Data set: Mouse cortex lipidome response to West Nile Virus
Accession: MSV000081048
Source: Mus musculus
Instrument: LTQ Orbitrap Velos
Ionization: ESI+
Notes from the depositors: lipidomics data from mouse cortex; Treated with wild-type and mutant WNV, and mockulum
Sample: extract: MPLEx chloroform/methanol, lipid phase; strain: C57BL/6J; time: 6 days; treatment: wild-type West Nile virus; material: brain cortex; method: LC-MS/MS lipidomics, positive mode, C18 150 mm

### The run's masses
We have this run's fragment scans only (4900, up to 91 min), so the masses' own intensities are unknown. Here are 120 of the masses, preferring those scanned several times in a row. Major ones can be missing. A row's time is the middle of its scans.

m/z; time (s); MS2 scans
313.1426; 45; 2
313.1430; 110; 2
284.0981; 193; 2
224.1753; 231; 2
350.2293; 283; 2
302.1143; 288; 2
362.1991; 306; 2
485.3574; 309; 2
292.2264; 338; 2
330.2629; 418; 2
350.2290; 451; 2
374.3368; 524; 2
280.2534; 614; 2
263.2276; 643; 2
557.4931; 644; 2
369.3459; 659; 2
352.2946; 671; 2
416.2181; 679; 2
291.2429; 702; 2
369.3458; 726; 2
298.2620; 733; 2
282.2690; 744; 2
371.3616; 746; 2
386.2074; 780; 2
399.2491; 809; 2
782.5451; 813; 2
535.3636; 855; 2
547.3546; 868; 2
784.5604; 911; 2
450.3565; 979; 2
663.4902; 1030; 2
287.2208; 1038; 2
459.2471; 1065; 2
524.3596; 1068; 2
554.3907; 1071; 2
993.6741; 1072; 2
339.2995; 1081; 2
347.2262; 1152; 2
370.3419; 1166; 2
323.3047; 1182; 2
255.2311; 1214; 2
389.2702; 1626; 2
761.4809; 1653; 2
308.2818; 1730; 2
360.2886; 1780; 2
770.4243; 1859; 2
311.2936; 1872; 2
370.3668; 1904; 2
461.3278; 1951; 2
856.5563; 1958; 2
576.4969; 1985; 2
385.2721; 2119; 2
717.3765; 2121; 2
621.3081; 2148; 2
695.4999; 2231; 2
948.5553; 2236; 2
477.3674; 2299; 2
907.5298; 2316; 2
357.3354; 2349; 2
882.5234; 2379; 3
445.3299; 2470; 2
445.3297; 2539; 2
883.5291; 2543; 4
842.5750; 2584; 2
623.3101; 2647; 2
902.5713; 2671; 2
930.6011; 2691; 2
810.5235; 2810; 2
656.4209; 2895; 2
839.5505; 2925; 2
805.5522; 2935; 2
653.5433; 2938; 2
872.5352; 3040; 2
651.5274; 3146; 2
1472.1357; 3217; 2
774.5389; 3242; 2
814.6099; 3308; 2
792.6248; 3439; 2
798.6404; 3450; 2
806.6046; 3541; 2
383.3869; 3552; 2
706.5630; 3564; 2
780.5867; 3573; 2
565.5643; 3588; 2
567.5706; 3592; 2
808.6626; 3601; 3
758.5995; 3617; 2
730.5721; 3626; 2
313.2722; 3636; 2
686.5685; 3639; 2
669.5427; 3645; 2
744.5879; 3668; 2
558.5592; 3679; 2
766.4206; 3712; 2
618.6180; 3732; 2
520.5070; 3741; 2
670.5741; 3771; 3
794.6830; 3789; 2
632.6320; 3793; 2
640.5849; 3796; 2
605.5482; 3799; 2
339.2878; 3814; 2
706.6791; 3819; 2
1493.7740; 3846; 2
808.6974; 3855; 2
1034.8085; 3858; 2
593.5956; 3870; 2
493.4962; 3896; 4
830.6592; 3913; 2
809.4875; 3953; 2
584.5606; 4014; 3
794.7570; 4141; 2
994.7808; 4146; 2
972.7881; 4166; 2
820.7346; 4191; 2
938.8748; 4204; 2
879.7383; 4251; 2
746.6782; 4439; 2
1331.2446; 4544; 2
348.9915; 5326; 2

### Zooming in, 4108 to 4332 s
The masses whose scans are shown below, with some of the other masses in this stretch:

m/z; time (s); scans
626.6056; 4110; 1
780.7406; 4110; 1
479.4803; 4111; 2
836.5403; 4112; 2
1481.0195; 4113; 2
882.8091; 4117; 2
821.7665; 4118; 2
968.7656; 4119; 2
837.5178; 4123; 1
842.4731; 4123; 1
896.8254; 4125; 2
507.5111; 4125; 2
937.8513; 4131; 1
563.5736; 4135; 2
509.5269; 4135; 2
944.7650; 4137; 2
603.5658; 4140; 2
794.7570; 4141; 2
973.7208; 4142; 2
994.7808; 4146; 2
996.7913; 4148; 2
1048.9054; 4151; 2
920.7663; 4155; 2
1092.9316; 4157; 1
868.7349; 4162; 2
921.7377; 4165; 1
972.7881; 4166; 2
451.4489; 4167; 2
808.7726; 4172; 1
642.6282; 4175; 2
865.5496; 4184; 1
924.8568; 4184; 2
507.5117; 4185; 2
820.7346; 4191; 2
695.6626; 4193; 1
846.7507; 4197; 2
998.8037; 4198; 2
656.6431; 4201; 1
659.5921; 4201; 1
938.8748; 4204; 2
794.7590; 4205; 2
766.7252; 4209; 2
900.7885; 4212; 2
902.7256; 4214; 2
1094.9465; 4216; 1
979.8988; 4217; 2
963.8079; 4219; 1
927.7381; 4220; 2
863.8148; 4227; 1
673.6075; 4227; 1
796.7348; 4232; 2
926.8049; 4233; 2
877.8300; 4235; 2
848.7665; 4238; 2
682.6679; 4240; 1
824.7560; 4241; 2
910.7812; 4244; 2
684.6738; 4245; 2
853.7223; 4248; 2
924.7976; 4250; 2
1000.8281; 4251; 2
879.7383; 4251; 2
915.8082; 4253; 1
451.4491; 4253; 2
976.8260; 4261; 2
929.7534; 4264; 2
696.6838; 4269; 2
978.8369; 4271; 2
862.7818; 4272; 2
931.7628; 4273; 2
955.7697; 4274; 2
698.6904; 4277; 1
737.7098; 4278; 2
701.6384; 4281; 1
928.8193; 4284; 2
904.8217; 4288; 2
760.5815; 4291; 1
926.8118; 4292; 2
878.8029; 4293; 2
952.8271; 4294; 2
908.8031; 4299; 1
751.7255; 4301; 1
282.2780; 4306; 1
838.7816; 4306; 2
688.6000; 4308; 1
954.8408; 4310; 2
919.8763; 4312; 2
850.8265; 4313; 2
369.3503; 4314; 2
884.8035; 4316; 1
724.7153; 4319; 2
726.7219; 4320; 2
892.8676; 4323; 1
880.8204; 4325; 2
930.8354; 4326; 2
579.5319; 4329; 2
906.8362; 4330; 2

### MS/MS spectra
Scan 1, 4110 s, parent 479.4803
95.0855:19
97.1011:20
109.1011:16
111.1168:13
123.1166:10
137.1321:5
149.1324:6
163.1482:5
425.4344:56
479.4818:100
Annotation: Best ion formula, uncertain: C32H63O2+. (p = 0.58).
Assigned peaks:
  95.0855 C7H11+
  97.1011 C7H13+
  109.1011 C8H13+
  111.1168 C8H15+
  123.1166 C9H15+
  137.1321 C10H17+
  149.1324 C11H17+
  163.1482 C12H19+
  425.4344 C28H57O2+ loss of C4H6
  479.4818 C32H63O2+ (precursor)

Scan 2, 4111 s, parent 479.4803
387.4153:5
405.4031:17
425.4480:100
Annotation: Best ion formula, uncertain: C32H63O2+. A better scan would help confirm this.

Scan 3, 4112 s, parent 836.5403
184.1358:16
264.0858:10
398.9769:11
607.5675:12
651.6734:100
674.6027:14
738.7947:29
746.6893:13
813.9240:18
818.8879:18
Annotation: Best ion formula, uncertain: C46H79NO10P+.

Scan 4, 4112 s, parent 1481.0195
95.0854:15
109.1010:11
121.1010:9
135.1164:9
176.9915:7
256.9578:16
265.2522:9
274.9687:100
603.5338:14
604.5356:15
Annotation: Tentatively the lipid CL 72:4 (C81H150O17P2, [M+Na]+). What was isolated is the M+1 isotope of that ion. (p = 0.51)

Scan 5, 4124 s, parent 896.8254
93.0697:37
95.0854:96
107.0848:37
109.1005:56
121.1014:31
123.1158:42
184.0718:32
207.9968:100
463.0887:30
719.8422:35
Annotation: Fragments with one fitting formula: 121.1014 C9H13+, 109.1005 C8H13+, 107.0848 C8H11+, 95.0854 C7H11+, 93.0697 C7H9+.

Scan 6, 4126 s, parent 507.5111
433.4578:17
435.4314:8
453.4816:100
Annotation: Best ion formula, uncertain: C34H67O2+. A better scan would help confirm this.

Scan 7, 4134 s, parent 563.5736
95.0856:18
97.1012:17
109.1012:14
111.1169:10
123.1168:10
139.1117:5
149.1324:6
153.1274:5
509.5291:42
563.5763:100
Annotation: Best ion formula, uncertain: C38H75O2+. This ion alone may not settle the call. (p = 0.61).
Assigned peaks:
  95.0856 C7H11+
  97.1012 C7H13+
  109.1012 C8H13+
  111.1169 C8H15+
  123.1168 C9H15+
  139.1117 C9H15O+
  149.1324 C11H17+
  153.1274 C10H17O+
  509.5291 C34H69O2+ loss of C4H6
  563.5763 C38H75O2+ (precursor)

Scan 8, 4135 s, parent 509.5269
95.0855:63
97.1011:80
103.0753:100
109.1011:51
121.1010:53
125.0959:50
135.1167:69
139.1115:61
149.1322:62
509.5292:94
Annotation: [M+H]+ of C34H68O2; a weak lead is Methyl Tritriacontanoate, CCCCCCCCCCCCCCCCCCCCCCCCCCCCCCCCC(=O)OC or something close to it. (p = 0.51). Likely class: Fatty Acyls.
Assigned peaks:
  95.0855 C7H11+
  97.1011 C7H13+
  103.0753 C5H11O2+
  109.1011 C8H13+
  121.1010 C9H13+
  125.0959 C8H13O+
  135.1167 C10H15+
  139.1115 C9H15O+
  149.1322 C11H17+
  509.5292 C34H69O2+ (precursor)
Possible structures for C34H68O2 [M+H]+ (probability):
  Methyl Tritriacontanoate, CCCCCCCCCCCCCCCCCCCCCCCCCCCCCCCCC(=O)OC, p=0.14
  decyl tetracosanoate, CCCCCCCCCCCCCCCCCCCCCCCC(=O)OCCCCCCCCCC, p=0.08
  octyl hexacosanoate, CCCCCCCCCCCCCCCCCCCCCCCCCC(=O)OCCCCCCCC, p=0.06
  not listed, p=0.72

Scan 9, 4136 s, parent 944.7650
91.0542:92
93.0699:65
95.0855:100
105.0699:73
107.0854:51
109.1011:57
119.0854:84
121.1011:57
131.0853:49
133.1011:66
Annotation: Ion C61H102NO6+, likely [M+NH4]+ of C61H98O6; structure open. (p = 0.97). Likely class: Glycerolipids.
Assigned peaks:
  91.0542 C7H7+
  93.0699 C7H9+
  95.0855 C7H11+
  105.0699 C8H9+
  107.0854 C8H11+
  109.1011 C8H13+
  119.0854 C9H11+
  121.1011 C9H13+
  131.0853 C10H11+
  133.1011 C10H13+

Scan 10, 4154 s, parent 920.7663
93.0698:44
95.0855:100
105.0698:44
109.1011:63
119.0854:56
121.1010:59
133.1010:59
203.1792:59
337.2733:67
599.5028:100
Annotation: Lipid: TG 56:8 (C59H98O6, [M+NH4]+).
Assigned peaks:
  93.0698 C7H9+
  95.0855 C7H11+
  105.0698 C8H9+
  109.1011 C8H13+
  119.0854 C9H11+
  121.1010 C9H13+
  133.1010 C10H13+
  203.1792 C15H23+
  337.2733 C21H37O3+
  599.5028 C39H67O4+

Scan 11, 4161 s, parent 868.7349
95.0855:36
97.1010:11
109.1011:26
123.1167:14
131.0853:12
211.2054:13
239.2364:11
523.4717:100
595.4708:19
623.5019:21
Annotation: triacylglycerol; TG 52:6; C55H94O6; [M+NH4]+.
Assigned peaks:
  95.0855 C7H11+
  97.1010 C7H13+
  109.1011 C8H13+
  123.1167 C9H15+
  131.0853 C10H11+
  211.2054 C14H27O+
  239.2364 C16H31O+
  523.4717 C33H63O4+
  595.4708 C39H63O4+
  623.5019 C41H67O4+

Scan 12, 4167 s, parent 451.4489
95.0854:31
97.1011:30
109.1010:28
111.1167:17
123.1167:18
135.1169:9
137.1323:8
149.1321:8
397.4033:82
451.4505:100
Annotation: Precursor ion composition C30H59O2+; no structure assigned.
Assigned peaks:
  95.0854 C7H11+
  97.1011 C7H13+
  109.1010 C8H13+
  111.1167 C8H15+
  123.1167 C9H15+
  135.1169 C10H15+
  137.1323 C10H17+
  149.1321 C11H17+
  397.4033 C26H53O2+ loss of C4H6
  451.4505 C30H59O2+ (precursor)

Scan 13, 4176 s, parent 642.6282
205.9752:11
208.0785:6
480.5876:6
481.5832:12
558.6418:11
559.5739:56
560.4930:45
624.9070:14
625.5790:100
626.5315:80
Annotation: Likely inorganic or metal-containing ion. (p = 0.65)

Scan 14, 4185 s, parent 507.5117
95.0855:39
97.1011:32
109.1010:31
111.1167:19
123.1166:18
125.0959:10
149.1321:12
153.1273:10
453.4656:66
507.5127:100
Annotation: Best ion formula, uncertain: C34H67O2+. (p = 0.52).
Assigned peaks:
  95.0855 C7H11+
  97.1011 C7H13+
  109.1010 C8H13+
  111.1167 C8H15+
  123.1166 C9H15+
  125.0959 C8H13O+
  149.1321 C11H17+
  153.1273 C10H17O+
  453.4656 C30H61O2+ loss of C4H6
  507.5127 C34H67O2+ (precursor)

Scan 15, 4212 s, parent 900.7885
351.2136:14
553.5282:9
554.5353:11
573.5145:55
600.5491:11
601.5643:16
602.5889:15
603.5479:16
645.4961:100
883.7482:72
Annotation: Best ion formula, uncertain: C57H104NO6+. What was isolated is the M+2 isotope of that ion.

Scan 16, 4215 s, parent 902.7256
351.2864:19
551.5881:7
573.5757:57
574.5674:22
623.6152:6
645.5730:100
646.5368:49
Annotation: Best ion formula, uncertain: C57H98NaO6+. What was isolated is the M+1 isotope of that ion.

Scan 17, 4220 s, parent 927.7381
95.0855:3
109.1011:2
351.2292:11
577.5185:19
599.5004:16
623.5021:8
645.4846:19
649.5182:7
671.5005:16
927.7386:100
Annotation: Best ion formula, uncertain: C59H100NaO6+.
Assigned peaks:
  95.0855 C7H11+
  109.1011 C8H13+
  351.2292 C22H32NaO2+
  671.5005 C43H68NaO4+
  927.7386 C59H100NaO6+ (precursor)

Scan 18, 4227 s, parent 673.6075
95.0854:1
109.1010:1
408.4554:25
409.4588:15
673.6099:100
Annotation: Best ion formula, uncertain: C42H82NaO4+. This ion alone may not settle the call.

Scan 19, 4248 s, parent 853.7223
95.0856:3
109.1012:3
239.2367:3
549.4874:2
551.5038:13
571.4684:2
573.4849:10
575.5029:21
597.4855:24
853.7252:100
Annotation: Ion C53H98NaO6+, likely [M+Na]+ of C53H98O6; structure open. (p = 0.91). Likely class: Glycerolipids.
Assigned peaks:
  95.0856 C7H11+
  109.1012 C8H13+
  239.2367 C16H31O+
  549.4874 C35H65O4+
  551.5038 C35H67O4+
  571.4684 C35H64NaO4+
  597.4855 C37H66NaO4+
  853.7252 C53H98NaO6+ (precursor)

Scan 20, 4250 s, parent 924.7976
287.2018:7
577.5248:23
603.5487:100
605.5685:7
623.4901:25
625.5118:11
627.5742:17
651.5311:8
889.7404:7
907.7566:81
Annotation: Composition C59H106NO6+; not identified further.

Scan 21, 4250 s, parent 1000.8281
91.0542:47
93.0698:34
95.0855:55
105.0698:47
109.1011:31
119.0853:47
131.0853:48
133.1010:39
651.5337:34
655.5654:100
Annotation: Lipid: TG 62:10 (C65H106O6, [M+NH4]+). Sum composition; the individual chains are not resolved.
Assigned peaks:
  91.0542 C7H7+
  93.0698 C7H9+
  95.0855 C7H11+
  105.0698 C8H9+
  109.1011 C8H13+
  119.0853 C9H11+
  131.0853 C10H11+
  133.1010 C10H13+
  651.5337 C43H71O4+
  655.5654 C43H75O4+

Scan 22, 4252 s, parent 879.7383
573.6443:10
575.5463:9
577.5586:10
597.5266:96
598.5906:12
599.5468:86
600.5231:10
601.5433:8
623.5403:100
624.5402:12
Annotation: Composition C55H100NaO6+; not identified further. A better scan would help confirm this.

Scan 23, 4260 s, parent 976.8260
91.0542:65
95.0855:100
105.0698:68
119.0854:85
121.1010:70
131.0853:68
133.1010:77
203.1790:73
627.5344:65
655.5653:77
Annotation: triacylglycerol; TG 60:8; C63H106O6; [M+NH4]+.
Assigned peaks:
  91.0542 C7H7+
  95.0855 C7H11+
  105.0698 C8H9+
  119.0854 C9H11+
  121.1010 C9H13+
  131.0853 C10H11+
  133.1010 C10H13+
  203.1790 C15H23+
  627.5344 C41H71O4+
  655.5653 C43H75O4+

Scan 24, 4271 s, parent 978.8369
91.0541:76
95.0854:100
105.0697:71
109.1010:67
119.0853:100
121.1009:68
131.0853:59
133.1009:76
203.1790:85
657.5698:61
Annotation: Best ion formula, uncertain: C63H110NO6+. What was isolated is the M+2 isotope of that ion. (p = 0.68)

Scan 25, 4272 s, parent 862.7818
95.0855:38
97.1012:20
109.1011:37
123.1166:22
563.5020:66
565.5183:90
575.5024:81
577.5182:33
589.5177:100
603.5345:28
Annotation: Lipid: TG 51:2 (C54H100O6, [M+NH4]+).
Assigned peaks:
  95.0855 C7H11+
  97.1012 C7H13+
  109.1011 C8H13+
  123.1166 C9H15+
  563.5020 C36H67O4+
  565.5183 C36H69O4+
  575.5024 C37H67O4+
  577.5182 C37H69O4+
  589.5177 C38H69O4+
  603.5345 C39H71O4+

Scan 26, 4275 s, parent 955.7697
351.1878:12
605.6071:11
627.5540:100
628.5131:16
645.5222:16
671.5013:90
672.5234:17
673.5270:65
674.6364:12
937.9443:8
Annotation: Best ion formula, uncertain: C63H103O6+.
Assigned peaks:
  627.5540 C38H75O6+
  645.5222 C44H69O3+
  671.5013 C45H67O4+
  674.6364 C48H82O+•

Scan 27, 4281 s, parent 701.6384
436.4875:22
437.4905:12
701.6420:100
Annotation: Best ion formula, uncertain: C44H86NaO4+. This ion alone may not settle the call.

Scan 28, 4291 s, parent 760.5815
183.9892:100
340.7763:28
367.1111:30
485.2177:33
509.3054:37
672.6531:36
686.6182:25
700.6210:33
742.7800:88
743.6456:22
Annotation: Composition C42H83NO8P+; not identified further.

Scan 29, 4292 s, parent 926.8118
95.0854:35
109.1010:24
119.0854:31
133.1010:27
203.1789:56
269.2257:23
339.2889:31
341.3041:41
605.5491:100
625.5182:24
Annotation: [M+NH4]+ of TG 56:5, C59H104O6 (rule-based lipid annotation).
Assigned peaks:
  95.0854 C7H11+
  109.1010 C8H13+
  119.0854 C9H11+
  133.1010 C10H13+
  203.1789 C15H23+
  269.2257 C20H29+
  339.2889 C21H39O3+
  341.3041 C21H41O3+
  605.5491 C39H73O4+
  625.5182 C41H69O4+

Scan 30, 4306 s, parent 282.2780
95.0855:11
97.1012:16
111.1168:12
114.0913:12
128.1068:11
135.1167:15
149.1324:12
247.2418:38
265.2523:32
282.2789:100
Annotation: Tentatively the lipid FA 18:1 amide (C18H35NO, [M+H]+). (p = 0.50).
Assigned peaks:
  95.0855 C7H11+ loss of C11H25NO
  97.1012 C7H13+ loss of C11H23NO
  111.1168 C8H15+ loss of C10H21NO
  114.0913 C6H12NO+ loss of C12H24
  128.1068 C7H14NO+ loss of C11H22
  135.1167 C10H15+
  149.1324 C11H17+
  247.2418 C18H31+ loss of H2O + NH3
  265.2523 C18H33O+ loss of NH3
  282.2789 C18H36NO+ (precursor)

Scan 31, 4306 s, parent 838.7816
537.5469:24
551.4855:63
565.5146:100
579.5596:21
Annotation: Composition C52H104NO6+; not identified further.

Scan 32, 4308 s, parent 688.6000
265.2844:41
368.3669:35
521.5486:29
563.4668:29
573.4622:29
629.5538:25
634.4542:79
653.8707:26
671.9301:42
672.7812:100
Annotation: Best ion formula, uncertain: C47H78NO2+.

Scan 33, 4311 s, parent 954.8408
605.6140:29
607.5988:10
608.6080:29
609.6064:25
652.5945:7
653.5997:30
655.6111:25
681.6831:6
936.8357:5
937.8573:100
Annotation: Composition C61H112NO6+; not identified further. A better scan would help confirm this.

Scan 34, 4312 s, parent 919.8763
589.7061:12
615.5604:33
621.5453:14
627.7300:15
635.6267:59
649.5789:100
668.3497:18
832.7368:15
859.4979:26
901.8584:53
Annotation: Best ion formula, uncertain: C58H115N2O5+. A better scan would help confirm this.

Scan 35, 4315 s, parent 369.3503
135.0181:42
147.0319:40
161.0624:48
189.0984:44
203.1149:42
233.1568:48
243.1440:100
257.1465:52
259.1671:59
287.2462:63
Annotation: Composition C27H45+; not identified further. A better scan would help confirm this. Much of the strong signal is not assigned to this ion.

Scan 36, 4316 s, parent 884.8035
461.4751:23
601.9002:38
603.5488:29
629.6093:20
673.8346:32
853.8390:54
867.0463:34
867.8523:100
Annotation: Best ion formula, uncertain: C57H106NO5+.

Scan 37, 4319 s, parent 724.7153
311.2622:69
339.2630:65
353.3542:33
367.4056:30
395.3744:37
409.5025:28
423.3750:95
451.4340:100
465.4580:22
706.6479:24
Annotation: Best ion formula, uncertain: C46H94NO4+. A better scan would help confirm this.

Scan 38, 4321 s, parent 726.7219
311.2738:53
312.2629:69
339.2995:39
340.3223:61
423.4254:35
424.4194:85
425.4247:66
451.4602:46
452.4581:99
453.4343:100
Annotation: Best ion formula, uncertain: C46H94NO4+. What was isolated is the M+2 isotope of that ion.

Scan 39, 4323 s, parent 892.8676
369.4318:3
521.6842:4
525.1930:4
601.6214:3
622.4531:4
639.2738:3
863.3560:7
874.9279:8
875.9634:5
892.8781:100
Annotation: Best ion formula, uncertain: C57H114NO5+. A better scan would help confirm this.

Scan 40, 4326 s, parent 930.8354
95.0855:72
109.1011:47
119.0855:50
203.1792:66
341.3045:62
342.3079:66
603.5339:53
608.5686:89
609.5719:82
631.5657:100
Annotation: Best ion formula, uncertain: C59H110NO6+.

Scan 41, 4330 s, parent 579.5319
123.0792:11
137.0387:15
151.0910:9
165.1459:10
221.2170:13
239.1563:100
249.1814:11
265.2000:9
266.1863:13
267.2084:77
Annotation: Composition C37H71O4+; not identified further. A better scan would help confirm this.

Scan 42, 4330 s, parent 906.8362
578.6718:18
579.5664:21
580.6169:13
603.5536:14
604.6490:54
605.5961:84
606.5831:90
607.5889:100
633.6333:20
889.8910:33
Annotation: Composition C57H110NO6+; not identified further. (p = 0.92) Likely class: Glycerolipids. What was isolated is the M+2 isotope of that ion.

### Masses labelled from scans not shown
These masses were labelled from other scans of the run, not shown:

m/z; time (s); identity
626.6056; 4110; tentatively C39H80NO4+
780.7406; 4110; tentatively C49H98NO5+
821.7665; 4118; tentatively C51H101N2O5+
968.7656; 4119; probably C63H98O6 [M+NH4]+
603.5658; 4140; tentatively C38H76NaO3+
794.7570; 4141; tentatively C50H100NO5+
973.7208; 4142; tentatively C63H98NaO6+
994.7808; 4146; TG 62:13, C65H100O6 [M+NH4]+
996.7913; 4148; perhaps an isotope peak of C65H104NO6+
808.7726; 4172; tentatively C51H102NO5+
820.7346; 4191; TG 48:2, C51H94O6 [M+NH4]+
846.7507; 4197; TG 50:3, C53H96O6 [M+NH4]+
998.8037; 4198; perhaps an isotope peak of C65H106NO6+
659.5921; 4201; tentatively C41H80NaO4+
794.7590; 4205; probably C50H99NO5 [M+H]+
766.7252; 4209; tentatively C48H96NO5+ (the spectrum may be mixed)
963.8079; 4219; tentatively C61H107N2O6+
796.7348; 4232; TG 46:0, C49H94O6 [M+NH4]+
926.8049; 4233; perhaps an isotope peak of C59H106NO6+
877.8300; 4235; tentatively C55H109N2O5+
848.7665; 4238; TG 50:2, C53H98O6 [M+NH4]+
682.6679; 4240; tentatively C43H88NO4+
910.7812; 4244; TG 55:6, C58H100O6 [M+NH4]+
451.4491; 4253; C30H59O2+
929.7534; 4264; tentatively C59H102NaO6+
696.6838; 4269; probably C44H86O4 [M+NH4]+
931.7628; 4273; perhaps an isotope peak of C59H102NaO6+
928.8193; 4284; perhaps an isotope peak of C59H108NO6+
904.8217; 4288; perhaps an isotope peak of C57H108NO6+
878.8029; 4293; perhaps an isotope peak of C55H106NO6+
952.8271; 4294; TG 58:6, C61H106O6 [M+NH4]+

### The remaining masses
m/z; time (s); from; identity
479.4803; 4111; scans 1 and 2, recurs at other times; tentatively C32H63O2+ (perhaps background, or a peak's tail)
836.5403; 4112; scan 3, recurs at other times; tentatively C46H79NO10P+ (perhaps background, or a peak's tail)
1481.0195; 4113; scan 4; perhaps an isotope peak of C81H150NaO17P2+
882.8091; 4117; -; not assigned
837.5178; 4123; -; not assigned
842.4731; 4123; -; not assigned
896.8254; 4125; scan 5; not assigned
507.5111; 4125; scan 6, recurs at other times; tentatively C34H67O2+ (perhaps background, or a peak's tail)
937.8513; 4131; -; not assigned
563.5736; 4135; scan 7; tentatively C38H75O2+
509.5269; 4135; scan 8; tentatively Methyl Tritriacontanoate or an isomer, C34H68O2 [M+H]+
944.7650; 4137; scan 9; probably C61H98O6 [M+NH4]+
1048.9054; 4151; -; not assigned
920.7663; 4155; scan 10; TG 56:8, C59H98O6 [M+NH4]+
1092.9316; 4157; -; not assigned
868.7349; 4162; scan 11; TG 52:6, C55H94O6 [M+NH4]+
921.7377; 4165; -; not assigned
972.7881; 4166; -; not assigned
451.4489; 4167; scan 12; C30H59O2+
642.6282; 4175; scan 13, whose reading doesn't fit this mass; not assigned
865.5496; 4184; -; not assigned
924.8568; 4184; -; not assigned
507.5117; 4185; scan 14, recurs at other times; tentatively C34H67O2+ (perhaps background, or a peak's tail)
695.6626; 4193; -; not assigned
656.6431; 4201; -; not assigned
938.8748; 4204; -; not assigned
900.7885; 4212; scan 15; perhaps an isotope peak of C57H104NO6+
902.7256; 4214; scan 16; perhaps an isotope peak of C57H98NaO6+
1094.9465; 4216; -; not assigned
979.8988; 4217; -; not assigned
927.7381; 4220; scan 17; tentatively C59H100NaO6+
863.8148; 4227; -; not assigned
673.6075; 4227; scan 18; tentatively C42H82NaO4+
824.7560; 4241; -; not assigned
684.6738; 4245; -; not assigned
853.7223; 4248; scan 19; probably C53H98O6 [M+Na]+
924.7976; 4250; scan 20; probably C59H106NO6+
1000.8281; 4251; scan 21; TG 62:10, C65H106O6 [M+NH4]+
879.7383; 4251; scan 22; probably C55H100NaO6+
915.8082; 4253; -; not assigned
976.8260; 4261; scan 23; TG 60:8, C63H106O6 [M+NH4]+
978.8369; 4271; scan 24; perhaps an isotope peak of C63H110NO6+
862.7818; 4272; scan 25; TG 51:2, C54H100O6 [M+NH4]+
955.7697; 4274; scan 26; tentatively C63H103O6+
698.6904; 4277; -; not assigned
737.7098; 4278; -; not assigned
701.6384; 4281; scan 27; tentatively C44H86NaO4+
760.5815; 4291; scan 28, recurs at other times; probably C42H83NO8P+ (perhaps background, or a peak's tail)
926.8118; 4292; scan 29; TG 56:5, C59H104O6 [M+NH4]+
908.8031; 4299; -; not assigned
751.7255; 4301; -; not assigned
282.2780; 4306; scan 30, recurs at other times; tentatively FA 18:1 amide, C18H35NO [M+H]+, usually a lab contaminant (perhaps background, or a peak's tail)
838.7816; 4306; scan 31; probably C52H104NO6+
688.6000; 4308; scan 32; tentatively C47H78NO2+
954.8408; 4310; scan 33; probably C61H112NO6+
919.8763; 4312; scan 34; tentatively C58H115N2O5+
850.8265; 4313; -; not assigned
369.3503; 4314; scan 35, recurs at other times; probably C27H45+ (the spectrum may be mixed) (perhaps background, or a peak's tail)
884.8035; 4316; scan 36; tentatively C57H106NO5+
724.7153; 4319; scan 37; tentatively C46H94NO4+
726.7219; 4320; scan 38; perhaps an isotope peak of C46H94NO4+
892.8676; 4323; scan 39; tentatively C57H114NO5+
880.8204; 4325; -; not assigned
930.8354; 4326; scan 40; perhaps an isotope peak of C59H110NO6+
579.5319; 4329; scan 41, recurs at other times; probably C37H71O4+ (perhaps background, or a peak's tail)
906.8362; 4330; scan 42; perhaps an isotope peak of C57H110NO6+